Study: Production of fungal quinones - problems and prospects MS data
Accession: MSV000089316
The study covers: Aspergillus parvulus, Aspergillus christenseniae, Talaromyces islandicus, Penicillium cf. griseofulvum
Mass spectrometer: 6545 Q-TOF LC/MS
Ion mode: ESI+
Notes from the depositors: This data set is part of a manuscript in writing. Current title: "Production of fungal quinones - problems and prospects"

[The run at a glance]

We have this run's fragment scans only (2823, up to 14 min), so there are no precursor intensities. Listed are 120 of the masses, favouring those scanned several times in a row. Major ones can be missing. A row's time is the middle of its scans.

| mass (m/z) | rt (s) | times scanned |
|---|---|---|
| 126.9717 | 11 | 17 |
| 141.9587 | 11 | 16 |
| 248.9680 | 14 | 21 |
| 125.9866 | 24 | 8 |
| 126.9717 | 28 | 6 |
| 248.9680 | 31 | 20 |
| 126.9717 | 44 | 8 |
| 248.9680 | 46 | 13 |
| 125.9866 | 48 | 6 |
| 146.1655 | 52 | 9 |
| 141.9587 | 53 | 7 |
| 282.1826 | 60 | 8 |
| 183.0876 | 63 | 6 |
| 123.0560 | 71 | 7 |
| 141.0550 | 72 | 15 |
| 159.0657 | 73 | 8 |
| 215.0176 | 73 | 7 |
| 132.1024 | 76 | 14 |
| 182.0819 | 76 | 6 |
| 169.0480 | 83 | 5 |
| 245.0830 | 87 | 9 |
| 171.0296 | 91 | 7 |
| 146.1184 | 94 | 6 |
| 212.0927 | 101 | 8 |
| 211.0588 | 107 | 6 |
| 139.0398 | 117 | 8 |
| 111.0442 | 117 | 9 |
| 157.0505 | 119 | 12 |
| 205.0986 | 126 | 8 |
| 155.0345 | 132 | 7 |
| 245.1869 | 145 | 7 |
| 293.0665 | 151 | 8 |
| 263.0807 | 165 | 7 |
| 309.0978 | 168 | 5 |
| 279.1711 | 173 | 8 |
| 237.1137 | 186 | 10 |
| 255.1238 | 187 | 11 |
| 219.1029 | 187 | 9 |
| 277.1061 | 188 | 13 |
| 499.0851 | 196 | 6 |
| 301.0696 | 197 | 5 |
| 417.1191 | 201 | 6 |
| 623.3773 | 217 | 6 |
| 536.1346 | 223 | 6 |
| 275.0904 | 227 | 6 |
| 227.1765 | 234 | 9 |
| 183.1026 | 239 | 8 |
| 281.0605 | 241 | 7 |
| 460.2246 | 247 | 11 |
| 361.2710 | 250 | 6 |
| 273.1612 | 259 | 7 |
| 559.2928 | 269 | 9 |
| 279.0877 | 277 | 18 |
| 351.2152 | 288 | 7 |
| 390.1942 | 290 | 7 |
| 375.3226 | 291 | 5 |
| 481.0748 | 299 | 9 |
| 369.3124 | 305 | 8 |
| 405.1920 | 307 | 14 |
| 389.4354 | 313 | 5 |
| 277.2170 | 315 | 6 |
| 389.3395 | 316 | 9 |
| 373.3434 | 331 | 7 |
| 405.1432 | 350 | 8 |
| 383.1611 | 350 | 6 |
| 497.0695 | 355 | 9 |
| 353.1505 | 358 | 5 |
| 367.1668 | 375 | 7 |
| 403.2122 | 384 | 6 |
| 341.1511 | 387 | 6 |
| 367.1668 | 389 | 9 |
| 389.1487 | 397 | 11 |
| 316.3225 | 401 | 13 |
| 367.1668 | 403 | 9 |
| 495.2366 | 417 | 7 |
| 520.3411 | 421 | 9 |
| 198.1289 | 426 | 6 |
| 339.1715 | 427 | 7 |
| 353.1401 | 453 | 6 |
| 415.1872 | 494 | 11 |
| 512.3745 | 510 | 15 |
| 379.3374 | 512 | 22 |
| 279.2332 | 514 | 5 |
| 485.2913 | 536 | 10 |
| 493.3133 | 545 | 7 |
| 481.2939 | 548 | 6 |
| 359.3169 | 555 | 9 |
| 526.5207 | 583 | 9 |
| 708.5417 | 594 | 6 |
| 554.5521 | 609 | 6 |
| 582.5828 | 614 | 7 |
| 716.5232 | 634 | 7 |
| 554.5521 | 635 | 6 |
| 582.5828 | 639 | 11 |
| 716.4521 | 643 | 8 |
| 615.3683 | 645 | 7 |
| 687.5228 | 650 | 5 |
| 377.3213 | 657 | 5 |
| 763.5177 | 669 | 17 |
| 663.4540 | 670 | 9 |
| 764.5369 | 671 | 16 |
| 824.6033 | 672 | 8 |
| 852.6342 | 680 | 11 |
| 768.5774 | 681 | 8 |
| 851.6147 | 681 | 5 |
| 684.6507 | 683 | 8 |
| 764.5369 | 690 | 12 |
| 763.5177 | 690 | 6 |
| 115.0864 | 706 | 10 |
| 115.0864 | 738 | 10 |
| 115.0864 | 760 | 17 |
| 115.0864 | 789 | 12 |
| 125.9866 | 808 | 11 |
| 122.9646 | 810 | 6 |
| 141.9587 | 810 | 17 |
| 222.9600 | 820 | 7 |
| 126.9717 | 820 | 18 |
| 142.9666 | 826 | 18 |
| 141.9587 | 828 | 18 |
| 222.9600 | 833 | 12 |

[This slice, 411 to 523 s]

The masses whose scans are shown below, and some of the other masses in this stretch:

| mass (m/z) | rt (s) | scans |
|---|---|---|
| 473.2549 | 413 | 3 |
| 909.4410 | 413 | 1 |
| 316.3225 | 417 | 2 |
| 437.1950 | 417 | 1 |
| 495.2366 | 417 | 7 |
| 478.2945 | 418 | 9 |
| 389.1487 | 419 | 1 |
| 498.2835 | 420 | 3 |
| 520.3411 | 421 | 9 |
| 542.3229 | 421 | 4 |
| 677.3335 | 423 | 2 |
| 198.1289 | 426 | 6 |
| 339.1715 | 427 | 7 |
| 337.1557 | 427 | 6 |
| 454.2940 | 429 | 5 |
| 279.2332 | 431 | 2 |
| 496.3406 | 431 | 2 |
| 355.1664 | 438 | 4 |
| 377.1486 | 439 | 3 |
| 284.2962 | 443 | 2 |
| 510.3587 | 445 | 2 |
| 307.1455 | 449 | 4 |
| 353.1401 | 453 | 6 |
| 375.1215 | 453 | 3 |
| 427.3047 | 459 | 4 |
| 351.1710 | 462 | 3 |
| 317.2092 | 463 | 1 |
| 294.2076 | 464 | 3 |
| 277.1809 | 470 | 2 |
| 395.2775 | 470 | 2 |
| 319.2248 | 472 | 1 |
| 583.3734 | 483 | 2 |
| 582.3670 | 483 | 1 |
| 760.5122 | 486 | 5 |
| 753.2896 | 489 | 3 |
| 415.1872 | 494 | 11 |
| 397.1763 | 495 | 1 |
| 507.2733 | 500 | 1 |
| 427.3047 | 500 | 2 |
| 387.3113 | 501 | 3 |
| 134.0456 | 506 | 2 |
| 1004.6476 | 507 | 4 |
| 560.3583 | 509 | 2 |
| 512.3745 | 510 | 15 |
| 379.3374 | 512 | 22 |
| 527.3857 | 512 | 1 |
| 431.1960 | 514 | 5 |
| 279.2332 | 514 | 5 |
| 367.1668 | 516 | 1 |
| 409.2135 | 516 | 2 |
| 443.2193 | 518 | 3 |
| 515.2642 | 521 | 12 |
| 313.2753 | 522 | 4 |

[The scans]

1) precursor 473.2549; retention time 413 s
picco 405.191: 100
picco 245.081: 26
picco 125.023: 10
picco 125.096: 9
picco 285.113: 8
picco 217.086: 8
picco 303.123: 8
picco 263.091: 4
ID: [M+H]+ of C27H36O7, probably Avertoxin A, CCC1OC2OC(C=CC=CC=Cc3oc(=O)cc(OCC=C(C)C)c3C)C(O)C2(C)C1(C)O. Likely class: Furofurans.
Peak formulas, by exact mass:
125.023 C6H5O3+
125.096 C8H13O+
217.086 C13H13O3+
245.081 C14H13O4+
263.091 C14H15O5+
285.113 C17H17O4+
303.123 C17H19O5+
405.191 C22H29O7+ (C5H8 lost)
Ranked candidates for C27H36O7 [M+H]+:
Avertoxin A, CCC1OC2OC(C=CC=CC=Cc3oc(=O)cc(OCC=C(C)C)c3C)C(O)C2(C)C1(C)O (0.70)
none of these (0.30)

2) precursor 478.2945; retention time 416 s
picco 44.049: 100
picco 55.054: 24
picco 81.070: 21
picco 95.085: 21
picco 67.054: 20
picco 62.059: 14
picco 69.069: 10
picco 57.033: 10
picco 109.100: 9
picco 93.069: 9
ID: Likely formula C23H44NO7P ([M+H]+, ion C23H45NO7P+). A better scan would help confirm this.
Peak formulas, by exact mass:
44.049 C2H6N+
55.054 C4H7+
57.033 C3H5O+
62.059 C2H8NO+
67.054 C5H7+
69.069 C5H9+
81.070 C6H9+
93.069 C7H9+
95.085 C7H11+
109.100 C8H13+

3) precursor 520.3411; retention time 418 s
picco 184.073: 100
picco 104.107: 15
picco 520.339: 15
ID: Likely formula C26H50NO7P ([M+H]+, ion C26H51NO7P+).
Peak formulas, by exact mass:
104.107 C5H14NO+
520.339 precursor

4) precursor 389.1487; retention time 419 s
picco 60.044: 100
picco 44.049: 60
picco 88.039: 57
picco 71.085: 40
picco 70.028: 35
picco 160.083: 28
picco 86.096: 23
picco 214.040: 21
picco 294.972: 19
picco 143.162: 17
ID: Likely formula C21H22N2O4 ([M+Na]+, ion C21H22N2NaO4+). Likely class: Isoindoles and derivatives. This ion alone may not settle the call.
Peak formulas, by exact mass:
44.049 C2H6N+
60.044 C2H6NO+
70.028 C3H4NO+
71.085 C5H11+
86.096 C5H12N+
88.039 C3H6NO2+

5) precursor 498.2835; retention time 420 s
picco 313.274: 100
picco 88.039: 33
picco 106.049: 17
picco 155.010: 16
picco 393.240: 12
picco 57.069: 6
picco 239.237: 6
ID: Likely the lipid LPS 16:0 (C22H44NO9P, [M+H]+). A better scan would help confirm this.
Peak formulas, by exact mass:
57.069 C4H9+
88.039 C3H6NO2+
106.049 C3H8NO3+
155.010 C3H8O5P+
239.237 C16H31O+
313.274 C19H37O3+
393.240 C19H38O6P+

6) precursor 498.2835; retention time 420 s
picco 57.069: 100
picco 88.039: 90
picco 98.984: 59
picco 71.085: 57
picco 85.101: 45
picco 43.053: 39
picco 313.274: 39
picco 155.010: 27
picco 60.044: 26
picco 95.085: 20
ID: Likely the lipid LPS 16:0 (C22H44NO9P, [M+H]+). A better scan would help confirm this.
Peak formulas, by exact mass:
43.053 C3H7+
57.069 C4H9+
60.044 C2H6NO+
71.085 C5H11+
85.101 C6H13+
88.039 C3H6NO2+
95.085 C7H11+
98.984 H4O4P+
155.010 C3H8O5P+
313.274 C19H37O3+

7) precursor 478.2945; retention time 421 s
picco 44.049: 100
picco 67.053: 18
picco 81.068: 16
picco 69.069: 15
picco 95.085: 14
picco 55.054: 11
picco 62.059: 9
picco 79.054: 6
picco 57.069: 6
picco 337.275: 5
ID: Likely formula C23H44NO7P ([M+H]+, ion C23H45NO7P+). A better scan would help confirm this.
Peak formulas, by exact mass:
44.049 C2H6N+
55.054 C4H7+
57.069 C4H9+
62.059 C2H8NO+
67.053 C5H7+
69.069 C5H9+
79.054 C6H7+
81.068 C6H9+
95.085 C7H11+
337.275 C21H37O3+

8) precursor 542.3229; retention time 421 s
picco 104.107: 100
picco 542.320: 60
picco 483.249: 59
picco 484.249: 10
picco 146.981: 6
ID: Appears at about the same time as scan 3, and the two masses fit one molecule, C26H50NO7P, as [M+H]+ there and [M+Na]+ here. So this ion is probably C26H50NNaO7P+.
Peak formulas, by exact mass:
104.107 C5H14NO+
146.981 C2H5NaO4P+
483.249 C23H41NaO7P+ (C3H9N lost)
542.320 precursor

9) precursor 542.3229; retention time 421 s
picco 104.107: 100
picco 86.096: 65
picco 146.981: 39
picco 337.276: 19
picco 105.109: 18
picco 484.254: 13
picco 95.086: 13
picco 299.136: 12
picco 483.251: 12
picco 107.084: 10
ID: Appears at about the same time as scan 3, and together they fit one molecule, C26H50NO7P, as [M+H]+ there and [M+Na]+ here. So this ion is probably C26H50NNaO7P+.
Peak formulas, by exact mass:
86.096 C5H12N+
95.086 C7H11+
104.107 C5H14NO+
146.981 C2H5NaO4P+
299.136 C13H25NaO4P+
483.251 C23H41NaO7P+ (C3H9N lost)

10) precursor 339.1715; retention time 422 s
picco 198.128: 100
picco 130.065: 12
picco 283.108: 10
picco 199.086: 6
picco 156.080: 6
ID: [M+H]+ of C20H22N2O3, probably CC(=O)C1=C(O)C(Cc2c[nH]c3cccc(CC=C(C)C)c23)N=C1O.
Peak formulas, by exact mass:
130.065 C9H8N+ indolylmethyl (quinolinium)
156.080 C11H10N+
198.128 C14H16N+
199.086 C12H11N2O+
283.108 C16H15N2O3+ (C4H8 lost)
Ranked candidates for C20H22N2O3 [M+H]+:
CC(=O)C1=C(O)C(Cc2c[nH]c3cccc(CC=C(C)C)c23)N=C1O (0.72)
none of these (0.28)

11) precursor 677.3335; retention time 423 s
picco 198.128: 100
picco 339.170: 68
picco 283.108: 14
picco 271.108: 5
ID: Comes out with scan 10, and together they fit one molecule, C20H22N2O3, as [M+H]+ there and [2M+H]+ here. The ion is then C40H45N4O6+.
Peak formulas, by exact mass:
198.128 C14H16N+

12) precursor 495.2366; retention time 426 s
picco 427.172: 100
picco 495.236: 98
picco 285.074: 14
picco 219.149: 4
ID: This mass peaks at the same time as that of scan 1, and the two masses fit one molecule, C27H36O7, as [M+H]+ there and [M+Na]+ here. So this ion is probably C27H36NaO7+.

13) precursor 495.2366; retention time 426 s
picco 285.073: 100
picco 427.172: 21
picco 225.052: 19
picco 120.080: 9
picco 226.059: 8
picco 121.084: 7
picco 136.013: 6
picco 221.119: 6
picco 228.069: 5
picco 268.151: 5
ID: This mass peaks at the same time as that of scan 1, and the two masses fit one molecule, C27H36O7, as [M+H]+ there and [M+Na]+ here. So this ion is probably C27H36NaO7+.
Peak formulas, by exact mass:
427.172 C22H28NaO7+ (C5H8 lost)
Ranked candidates for C27H36O7 [M+Na]+:
Avertoxin A, CCC1OC2OC(C=CC=CC=Cc3oc(=O)cc(OCC=C(C)C)c3C)C(O)C2(C)C1(C)O (0.50)
C=CC(C)(C)Oc1ccc(C=CC(OC)=C(C)C(=COC)C(=O)OC)cc1OCC1OC1(C)C (0.06)
none of these (0.44)

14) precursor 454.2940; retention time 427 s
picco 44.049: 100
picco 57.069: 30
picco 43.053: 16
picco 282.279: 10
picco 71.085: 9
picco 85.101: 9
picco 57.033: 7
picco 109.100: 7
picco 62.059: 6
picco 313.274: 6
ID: Tentatively the lipid LPE 16:0 (C21H44NO7P, [M+H]+). A better scan would help confirm this.
Peak formulas, by exact mass:
43.053 C3H7+
44.049 C2H6N+
57.033 C3H5O+
57.069 C4H9+
62.059 C2H8NO+
71.085 C5H11+
85.101 C6H13+
109.100 C8H13+
282.279 C18H36NO+
313.274 C19H37O3+

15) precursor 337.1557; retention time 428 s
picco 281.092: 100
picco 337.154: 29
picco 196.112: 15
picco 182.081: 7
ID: Likely formula C20H20N2O3 ([M+H]+, ion C20H21N2O3+).
Peak formulas, by exact mass:
182.081 C9H12NO3+
196.112 C14H14N+
281.092 C16H13N2O3+ (C4H8 lost)
337.154 precursor
Ranked candidates for C20H20N2O3 [M+H]+:
Griseofamine B, CC(=O)C1=C(O)C2Cc3c[nH]c4cccc(c34)C(C=C(C)C)N2C1=O (0.46)
none of these (0.54)

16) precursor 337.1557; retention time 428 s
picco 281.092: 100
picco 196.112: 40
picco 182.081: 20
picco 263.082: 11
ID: Likely formula C20H20N2O3 ([M+H]+, ion C20H21N2O3+).
Peak formulas, by exact mass:
182.081 C9H12NO3+
196.112 C14H14N+
263.082 C16H11N2O2+ (C4H10O lost)
281.092 C16H13N2O3+ (C4H8 lost)
Ranked candidates for C20H20N2O3 [M+H]+:
Griseofamine B, CC(=O)C1=C(O)C2Cc3c[nH]c4cccc(c34)C(C=C(C)C)N2C1=O (0.46)
none of these (0.54)

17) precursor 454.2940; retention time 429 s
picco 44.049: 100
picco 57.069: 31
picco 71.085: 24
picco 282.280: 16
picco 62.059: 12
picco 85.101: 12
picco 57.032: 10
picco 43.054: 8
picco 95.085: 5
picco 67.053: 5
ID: Tentatively the lipid LPE 16:0 (C21H44NO7P, [M+H]+). A better scan would help confirm this.
Peak formulas, by exact mass:
43.054 C3H7+
44.049 C2H6N+
57.032 C3H5O+
57.069 C4H9+
62.059 C2H8NO+
67.053 C5H7+
71.085 C5H11+
85.101 C6H13+
95.085 C7H11+
282.280 C18H36NO+

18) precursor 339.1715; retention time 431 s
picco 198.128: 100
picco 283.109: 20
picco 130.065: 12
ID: [M+H]+ of C20H22N2O3, probably CC(=O)C1=C(O)C(Cc2c[nH]c3cccc(CC=C(C)C)c23)N=C1O.
Peak formulas, by exact mass:
130.065 C9H8N+ indolylmethyl (quinolinium)
198.128 C14H16N+
283.109 C16H15N2O3+ (C4H8 lost)
Ranked candidates for C20H22N2O3 [M+H]+:
CC(=O)C1=C(O)C(Cc2c[nH]c3cccc(CC=C(C)C)c23)N=C1O (0.72)
none of these (0.28)

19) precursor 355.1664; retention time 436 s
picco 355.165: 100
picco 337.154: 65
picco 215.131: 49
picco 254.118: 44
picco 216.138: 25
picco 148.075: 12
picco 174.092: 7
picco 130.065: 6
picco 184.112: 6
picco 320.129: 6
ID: [M+H]+ of C20H22N2O4; best candidate, uncertain: Asperorydine H, CNc1cccc2c1C(=O)C1C3C(O)=C(C(C)=O)C(=O)N3C(C)(C)C1C2.
Peak formulas, by exact mass:
130.065 C9H8N+
148.075 C9H10NO+
174.092 C11H12NO+
184.112 C13H14N+
216.138 C14H18NO+
254.118 C16H16NO2+
320.129 C20H18NO3+ (H2O + NH3 lost)
337.154 C20H21N2O3+ (H2O lost)
355.165 precursor
Ranked candidates for C20H22N2O4 [M+H]+:
Asperorydine H, CNc1cccc2c1C(=O)C1C3C(O)=C(C(C)=O)C(=O)N3C(C)(C)C1C2 (0.66)
none of these (0.34)

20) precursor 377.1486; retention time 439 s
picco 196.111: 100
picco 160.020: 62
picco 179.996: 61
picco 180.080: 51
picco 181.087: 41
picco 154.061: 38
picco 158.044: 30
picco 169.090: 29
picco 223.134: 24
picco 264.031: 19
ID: Comes out with scan 19, and together they fit one molecule, C20H22N2O4, as [M+H]+ there and [M+Na]+ here. [M+Na]+ of C20H22N2O4; best candidate, uncertain: Asperorydine H, CNc1cccc2c1C(=O)C1C3C(O)=C(C(C)=O)C(=O)N3C(C)(C)C1C2. This ion alone may not settle the call.
Peak formulas, by exact mass:
154.061 C9H9NNa+
158.044 C6H8NO4+
180.080 C13H10N+
196.111 C14H14N+

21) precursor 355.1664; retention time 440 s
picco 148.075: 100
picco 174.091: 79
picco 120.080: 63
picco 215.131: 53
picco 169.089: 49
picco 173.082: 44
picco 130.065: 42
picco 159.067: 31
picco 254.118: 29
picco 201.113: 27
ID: [M+H]+ of C20H22N2O4; best candidate, uncertain: Asperorydine H, CNc1cccc2c1C(=O)C1C3C(O)=C(C(C)=O)C(=O)N3C(C)(C)C1C2.
Peak formulas, by exact mass:
120.080 C8H10N+
130.065 C9H8N+
148.075 C9H10NO+
174.091 C11H12NO+
201.113 C10H17O4+
254.118 C16H16NO2+
Ranked candidates for C20H22N2O4 [M+H]+:
Asperorydine H, CNc1cccc2c1C(=O)C1C3C(O)=C(C(C)=O)C(=O)N3C(C)(C)C1C2 (0.52)
none of these (0.48)

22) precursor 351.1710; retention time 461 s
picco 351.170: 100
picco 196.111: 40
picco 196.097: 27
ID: Likely formula C21H22N2O3 ([M+H]+, ion C21H23N2O3+).
Peak formulas, by exact mass:
196.097 C10H14NO3+
196.111 C14H14N+
351.170 precursor

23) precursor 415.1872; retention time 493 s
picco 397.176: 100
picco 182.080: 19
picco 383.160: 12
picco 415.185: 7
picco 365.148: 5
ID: Likely formula C22H26N2O6 ([M+H]+, ion C22H27N2O6+).
Peak formulas, by exact mass:
182.080 C9H12NO3+
365.148 C21H21N2O4+
383.160 C21H23N2O5+ (CH4O lost)
397.176 C22H25N2O5+ (H2O lost)
415.185 precursor

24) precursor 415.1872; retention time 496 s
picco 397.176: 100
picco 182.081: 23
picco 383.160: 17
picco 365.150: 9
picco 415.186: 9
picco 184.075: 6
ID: Likely formula C22H26N2O6 ([M+H]+, ion C22H27N2O6+).
Peak formulas, by exact mass:
182.081 C9H12NO3+
365.150 C21H21N2O4+
383.160 C21H23N2O5+ (CH4O lost)
397.176 C22H25N2O5+ (H2O lost)
415.186 precursor

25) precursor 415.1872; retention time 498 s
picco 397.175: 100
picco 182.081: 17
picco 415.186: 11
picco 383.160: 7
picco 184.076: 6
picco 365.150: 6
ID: Likely formula C22H26N2O6 ([M+H]+, ion C22H27N2O6+).
Peak formulas, by exact mass:
182.081 C9H12NO3+
184.076 C12H10NO+
365.150 C21H21N2O4+
383.160 C21H23N2O5+ (CH4O lost)
397.175 C22H25N2O5+ (H2O lost)
415.186 precursor

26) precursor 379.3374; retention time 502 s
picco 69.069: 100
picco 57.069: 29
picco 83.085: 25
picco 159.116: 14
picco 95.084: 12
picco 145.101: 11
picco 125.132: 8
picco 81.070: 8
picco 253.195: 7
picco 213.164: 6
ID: The ion is C28H43+.
Peak formulas, by exact mass:
57.069 C4H9+
69.069 C5H9+
81.070 C6H9+
83.085 C6H11+
95.084 C7H11+
125.132 C9H17+
145.101 C11H13+
159.116 C12H15+
213.164 C16H21+
253.195 C19H25+
Ranked candidates:
Ergosterol, CC(C)C(C)C=CC(C)C1CCC2C3=CC=C4CC(O)CCC4(C)C3CCC21C as [M+H-H2O]+ (0.26)
CC(C)C(C)C=CC(C)C1CCC2C3C(O)C=C4CC(O)CCC4(C)C3CCC12C as [M+H-2H2O]+ (0.08)
CC1=C(C=CC2=CCCC3(C)C2CCC3C(C)C=CC(C)C(C)C)CC(O)CC1 as [M+H-H2O]+ (0.04)
ergosta-7,22-diene-3beta,6beta-diol, CC(C)C(C)C=CC(C)C1CCC2C3=CC(O)C4CC(O)CCC4(C)C3CCC21C as [M+H-2H2O]+ (0.03)
none of these (0.59)

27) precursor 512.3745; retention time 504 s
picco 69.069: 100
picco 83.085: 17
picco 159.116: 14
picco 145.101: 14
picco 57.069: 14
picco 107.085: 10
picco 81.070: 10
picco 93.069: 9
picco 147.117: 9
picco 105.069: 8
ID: The ion is C32H50NO4+.
Peak formulas, by exact mass:
57.069 C4H9+
69.069 C5H9+
81.070 C6H9+
83.085 C6H11+
93.069 C7H9+
105.069 C8H9+
107.085 C8H11+
145.101 C11H13+
147.117 C11H15+
159.116 C12H15+

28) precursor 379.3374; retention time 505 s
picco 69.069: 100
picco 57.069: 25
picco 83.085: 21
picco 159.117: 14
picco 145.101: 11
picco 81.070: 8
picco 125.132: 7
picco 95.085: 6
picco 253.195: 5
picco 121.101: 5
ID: The ion is C28H43+.
Peak formulas, by exact mass:
57.069 C4H9+
69.069 C5H9+
81.070 C6H9+
83.085 C6H11+
95.085 C7H11+
121.101 C9H13+
125.132 C9H17+
145.101 C11H13+
159.117 C12H15+
253.195 C19H25+
Ranked candidates:
Ergosterol, CC(C)C(C)C=CC(C)C1CCC2C3=CC=C4CC(O)CCC4(C)C3CCC21C as [M+H-H2O]+ (0.26)
CC(C)C(C)C=CC(C)C1CCC2C3C(O)C=C4CC(O)CCC4(C)C3CCC12C as [M+H-2H2O]+ (0.08)
CC1=C(C=CC2=CCCC3(C)C2CCC3C(C)C=CC(C)C(C)C)CC(O)CC1 as [M+H-H2O]+ (0.04)
ergosta-7,22-diene-3beta,6beta-diol, CC(C)C(C)C=CC(C)C1CCC2C3=CC(O)C4CC(O)CCC4(C)C3CCC21C as [M+H-2H2O]+ (0.03)
none of these (0.59)

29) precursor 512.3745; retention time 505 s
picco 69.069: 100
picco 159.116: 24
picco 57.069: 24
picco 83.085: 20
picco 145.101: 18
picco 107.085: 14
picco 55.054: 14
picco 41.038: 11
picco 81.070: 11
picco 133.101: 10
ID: The ion is C32H50NO4+.
Peak formulas, by exact mass:
41.038 C3H5+
55.054 C4H7+
57.069 C4H9+
69.069 C5H9+
81.070 C6H9+
83.085 C6H11+
107.085 C8H11+
133.101 C10H13+
145.101 C11H13+
159.116 C12H15+

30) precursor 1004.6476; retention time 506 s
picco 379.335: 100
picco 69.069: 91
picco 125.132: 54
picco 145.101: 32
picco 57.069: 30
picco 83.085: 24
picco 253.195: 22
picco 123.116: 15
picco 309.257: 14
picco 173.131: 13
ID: Low-mass fragments fit 145.101 C11H13+, 125.132 C9H17+, 83.085 C6H11+, 69.069 C5H9+, 57.069 C4H9+. Formula: undetermined. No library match.

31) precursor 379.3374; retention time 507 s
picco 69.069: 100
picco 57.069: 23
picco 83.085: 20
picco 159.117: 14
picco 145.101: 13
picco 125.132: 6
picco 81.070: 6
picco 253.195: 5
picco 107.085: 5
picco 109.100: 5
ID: The ion is C28H43+. Likely class: Steroids and steroid derivatives.
Peak formulas, by exact mass:
57.069 C4H9+
69.069 C5H9+
81.070 C6H9+
83.085 C6H11+
107.085 C8H11+
109.100 C8H13+
125.132 C9H17+
145.101 C11H13+
159.117 C12H15+
253.195 C19H25+
Ranked candidates:
Ergosterol, CC(C)C(C)C=CC(C)C1CCC2C3=CC=C4CC(O)CCC4(C)C3CCC21C as [M+H-H2O]+ (0.26)
CC(C)C(C)C=CC(C)C1CCC2C3C(O)C=C4CC(O)CCC4(C)C3CCC12C as [M+H-2H2O]+ (0.08)
CC1=C(C=CC2=CCCC3(C)C2CCC3C(C)C=CC(C)C(C)C)CC(O)CC1 as [M+H-H2O]+ (0.04)
ergosta-7,22-diene-3beta,6beta-diol, CC(C)C(C)C=CC(C)C1CCC2C3=CC(O)C4CC(O)CCC4(C)C3CCC21C as [M+H-2H2O]+ (0.03)
none of these (0.59)

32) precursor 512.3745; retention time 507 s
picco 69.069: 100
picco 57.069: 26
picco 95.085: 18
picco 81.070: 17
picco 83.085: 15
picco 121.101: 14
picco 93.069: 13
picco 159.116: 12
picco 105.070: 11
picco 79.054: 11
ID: The ion is C32H50NO4+.
Peak formulas, by exact mass:
57.069 C4H9+
69.069 C5H9+
79.054 C6H7+
81.070 C6H9+
83.085 C6H11+
93.069 C7H9+
95.085 C7H11+
105.070 C8H9+
121.101 C9H13+
159.116 C12H15+

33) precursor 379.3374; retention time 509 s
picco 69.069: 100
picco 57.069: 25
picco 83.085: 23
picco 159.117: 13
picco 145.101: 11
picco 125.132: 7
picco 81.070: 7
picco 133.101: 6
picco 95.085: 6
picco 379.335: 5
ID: The ion is C28H43+. Likely class: Steroids and steroid derivatives.
Peak formulas, by exact mass:
57.069 C4H9+
69.069 C5H9+
81.070 C6H9+
83.085 C6H11+
95.085 C7H11+
125.132 C9H17+
133.101 C10H13+
145.101 C11H13+
159.117 C12H15+
379.335 precursor
Ranked candidates:
Ergosterol, CC(C)C(C)C=CC(C)C1CCC2C3=CC=C4CC(O)CCC4(C)C3CCC21C as [M+H-H2O]+ (0.26)
CC(C)C(C)C=CC(C)C1CCC2C3C(O)C=C4CC(O)CCC4(C)C3CCC12C as [M+H-2H2O]+ (0.08)
CC1=C(C=CC2=CCCC3(C)C2CCC3C(C)C=CC(C)C(C)C)CC(O)CC1 as [M+H-H2O]+ (0.04)
ergosta-7,22-diene-3beta,6beta-diol, CC(C)C(C)C=CC(C)C1CCC2C3=CC(O)C4CC(O)CCC4(C)C3CCC21C as [M+H-2H2O]+ (0.03)
none of these (0.59)

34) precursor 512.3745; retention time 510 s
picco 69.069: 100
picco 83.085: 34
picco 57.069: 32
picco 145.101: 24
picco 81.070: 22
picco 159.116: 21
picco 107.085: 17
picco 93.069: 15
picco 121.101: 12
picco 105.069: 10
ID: The ion is C32H50NO4+.
Peak formulas, by exact mass:
57.069 C4H9+
69.069 C5H9+
81.070 C6H9+
83.085 C6H11+
93.069 C7H9+
105.069 C8H9+
107.085 C8H11+
121.101 C9H13+
145.101 C11H13+
159.116 C12H15+

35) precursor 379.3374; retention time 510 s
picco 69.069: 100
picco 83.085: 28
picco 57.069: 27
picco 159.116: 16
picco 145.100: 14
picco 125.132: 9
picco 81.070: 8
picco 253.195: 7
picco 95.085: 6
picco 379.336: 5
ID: The ion is C28H43+.
Peak formulas, by exact mass:
57.069 C4H9+
69.069 C5H9+
81.070 C6H9+
83.085 C6H11+
95.085 C7H11+
125.132 C9H17+
145.100 C11H13+
159.116 C12H15+
253.195 C19H25+
379.336 precursor
Ranked candidates:
Ergosterol, CC(C)C(C)C=CC(C)C1CCC2C3=CC=C4CC(O)CCC4(C)C3CCC21C as [M+H-H2O]+ (0.26)
CC(C)C(C)C=CC(C)C1CCC2C3C(O)C=C4CC(O)CCC4(C)C3CCC12C as [M+H-2H2O]+ (0.08)
CC1=C(C=CC2=CCCC3(C)C2CCC3C(C)C=CC(C)C(C)C)CC(O)CC1 as [M+H-H2O]+ (0.04)
ergosta-7,22-diene-3beta,6beta-diol, CC(C)C(C)C=CC(C)C1CCC2C3=CC(O)C4CC(O)CCC4(C)C3CCC21C as [M+H-2H2O]+ (0.03)
none of these (0.59)

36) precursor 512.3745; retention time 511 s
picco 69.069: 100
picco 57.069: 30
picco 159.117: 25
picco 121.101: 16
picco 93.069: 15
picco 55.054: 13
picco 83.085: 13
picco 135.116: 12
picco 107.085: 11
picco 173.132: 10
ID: The ion is C32H50NO4+.
Peak formulas, by exact mass:
55.054 C4H7+
57.069 C4H9+
69.069 C5H9+
83.085 C6H11+
93.069 C7H9+
107.085 C8H11+
121.101 C9H13+
135.116 C10H15+
159.117 C12H15+
173.132 C13H17+

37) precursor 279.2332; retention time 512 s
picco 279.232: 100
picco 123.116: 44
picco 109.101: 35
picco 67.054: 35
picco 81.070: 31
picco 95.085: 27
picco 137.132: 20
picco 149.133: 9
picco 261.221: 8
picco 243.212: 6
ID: The ion is C18H31O2+.
Peak formulas, by exact mass:
67.054 C5H7+
81.070 C6H9+
95.085 C7H11+
109.101 C8H13+
123.116 C9H15+
137.132 C10H17+
149.133 C11H17+
261.221 C18H29O+ (H2O lost)
279.232 precursor

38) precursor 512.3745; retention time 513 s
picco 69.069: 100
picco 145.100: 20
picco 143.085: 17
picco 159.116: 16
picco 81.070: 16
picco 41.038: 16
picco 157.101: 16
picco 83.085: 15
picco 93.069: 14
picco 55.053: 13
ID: The ion is C32H50NO4+.
Peak formulas, by exact mass:
41.038 C3H5+
55.053 C4H7+
69.069 C5H9+
81.070 C6H9+
83.085 C6H11+
93.069 C7H9+
143.085 C11H11+
145.100 C11H13+
157.101 C12H13+
159.116 C12H15+

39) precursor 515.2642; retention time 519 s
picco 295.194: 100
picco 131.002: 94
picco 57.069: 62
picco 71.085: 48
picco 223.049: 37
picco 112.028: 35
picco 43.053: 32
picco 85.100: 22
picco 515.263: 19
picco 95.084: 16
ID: Low-mass fragments fit 85.100 C6H13+, 71.085 C5H11+, 57.069 C4H9+, 43.053 C3H7+. Formula: undetermined. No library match.

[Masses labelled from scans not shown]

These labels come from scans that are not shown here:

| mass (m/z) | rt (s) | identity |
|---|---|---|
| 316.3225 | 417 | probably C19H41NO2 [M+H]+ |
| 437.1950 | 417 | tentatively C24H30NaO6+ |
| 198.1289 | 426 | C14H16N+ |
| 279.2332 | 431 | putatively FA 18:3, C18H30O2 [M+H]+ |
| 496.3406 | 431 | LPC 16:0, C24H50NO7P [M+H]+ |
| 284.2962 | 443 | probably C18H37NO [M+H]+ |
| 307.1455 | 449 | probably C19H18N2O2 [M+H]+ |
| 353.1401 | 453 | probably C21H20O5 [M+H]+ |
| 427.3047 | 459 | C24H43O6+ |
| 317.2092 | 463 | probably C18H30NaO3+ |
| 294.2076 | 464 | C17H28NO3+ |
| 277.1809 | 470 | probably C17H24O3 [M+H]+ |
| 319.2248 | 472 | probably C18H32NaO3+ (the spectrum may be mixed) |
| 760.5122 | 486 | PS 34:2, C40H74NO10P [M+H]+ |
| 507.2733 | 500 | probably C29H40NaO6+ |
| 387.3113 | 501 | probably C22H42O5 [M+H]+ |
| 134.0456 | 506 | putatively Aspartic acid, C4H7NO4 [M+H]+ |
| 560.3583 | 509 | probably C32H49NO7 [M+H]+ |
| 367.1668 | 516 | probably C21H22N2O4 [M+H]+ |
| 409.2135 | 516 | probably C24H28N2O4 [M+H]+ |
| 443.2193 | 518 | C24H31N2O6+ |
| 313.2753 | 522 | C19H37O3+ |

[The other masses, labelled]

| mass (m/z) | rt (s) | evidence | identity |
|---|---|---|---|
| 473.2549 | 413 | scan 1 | likely Avertoxin A, C27H36O7 [M+H]+ |
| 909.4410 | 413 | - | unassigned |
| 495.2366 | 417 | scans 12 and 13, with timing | probably [M+Na]+ of the molecule that gives 473.2549 (likely Avertoxin A) |
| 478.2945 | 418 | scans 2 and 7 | probably C23H44NO7P [M+H]+ |
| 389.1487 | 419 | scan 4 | probably C21H22N2O4 [M+Na]+ |
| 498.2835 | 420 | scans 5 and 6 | likely LPS 16:0, C22H44NO9P [M+H]+ |
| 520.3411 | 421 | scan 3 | probably C26H50NO7P [M+H]+ |
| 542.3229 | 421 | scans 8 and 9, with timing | probably [M+Na]+ of the molecule that gives 520.3411 (C26H50NO7P) |
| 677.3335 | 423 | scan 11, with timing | probably [2M+H]+ of the molecule that gives 339.1715 (C20H22N2O3) |
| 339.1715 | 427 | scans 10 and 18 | likely CC(=O)C1=C(O)C(Cc2c[nH]c3cccc(CC=C(C)C)c23)N=C1O, C20H22N2O3 [M+H]+ |
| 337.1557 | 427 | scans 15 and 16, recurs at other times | probably C20H20N2O3 [M+H]+ (perhaps background, or a peak's tail) |
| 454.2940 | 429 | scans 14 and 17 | tentatively LPE 16:0, C21H44NO7P [M+H]+ |
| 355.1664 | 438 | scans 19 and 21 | tentatively Asperorydine H, C20H22N2O4 [M+H]+ |
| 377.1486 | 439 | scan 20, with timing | probably [M+Na]+ of the molecule that gives 355.1664 (tentatively Asperorydine H) |
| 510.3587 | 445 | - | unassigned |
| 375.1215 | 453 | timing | probably [M+Na]+ of the molecule that gives 353.1401 (C21H20O5) |
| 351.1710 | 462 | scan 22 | probably C21H22N2O3 [M+H]+ |
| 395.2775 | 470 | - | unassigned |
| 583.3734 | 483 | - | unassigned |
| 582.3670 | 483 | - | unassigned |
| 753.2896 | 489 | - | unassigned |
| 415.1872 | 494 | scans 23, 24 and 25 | probably C22H26N2O6 [M+H]+ |
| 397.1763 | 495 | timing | probably [M+H-H2O]+ of the molecule that gives 415.1872 (C22H26N2O6) |
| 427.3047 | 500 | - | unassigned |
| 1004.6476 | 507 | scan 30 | unassigned |
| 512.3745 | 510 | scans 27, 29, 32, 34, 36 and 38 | C32H50NO4+ |
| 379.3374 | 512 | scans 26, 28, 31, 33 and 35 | C28H43+ |
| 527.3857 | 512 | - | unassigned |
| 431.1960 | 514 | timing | probably [M+Na]+ of the molecule that gives 409.2135 (C24H28N2O4) |
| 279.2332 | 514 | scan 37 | C18H31O2+ |
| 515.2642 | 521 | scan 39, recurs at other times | unassigned (perhaps background, or a peak's tail) |

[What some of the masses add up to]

- At 413 s, 2 masses probably come from one molecule, likely Avertoxin A (C27H36O7): 473.2549 [M+H]+ and 495.2366 [M+Na]+.
- At 421 s, 2 masses probably come from one molecule, C26H50NO7P: 520.3411 [M+H]+ and 542.3229 [M+Na]+.
- At 427 s, 2 masses probably come from one molecule, likely CC(=O)C1=C(O)C(Cc2c[nH]c3cccc(CC=C(C)C)c23)N=C1O (C20H22N2O3): 339.1715 [M+H]+ and 677.3335 [2M+H]+.
- At 438 s, 2 masses probably come from one molecule, tentatively Asperorydine H (C20H22N2O4): 355.1664 [M+H]+ and 377.1486 [M+Na]+.
- At 453 s, 2 masses probably come from one molecule, C21H20O5: 353.1401 [M+H]+ and 375.1215 [M+Na]+.
- At 494 s, 2 masses probably come from one molecule, C22H26N2O6: 415.1872 [M+H]+ and 397.1763 [M+H-H2O]+.
- At 516 s, 2 masses probably come from one molecule, C24H28N2O4: 409.2135 [M+H]+ and 431.1960 [M+Na]+.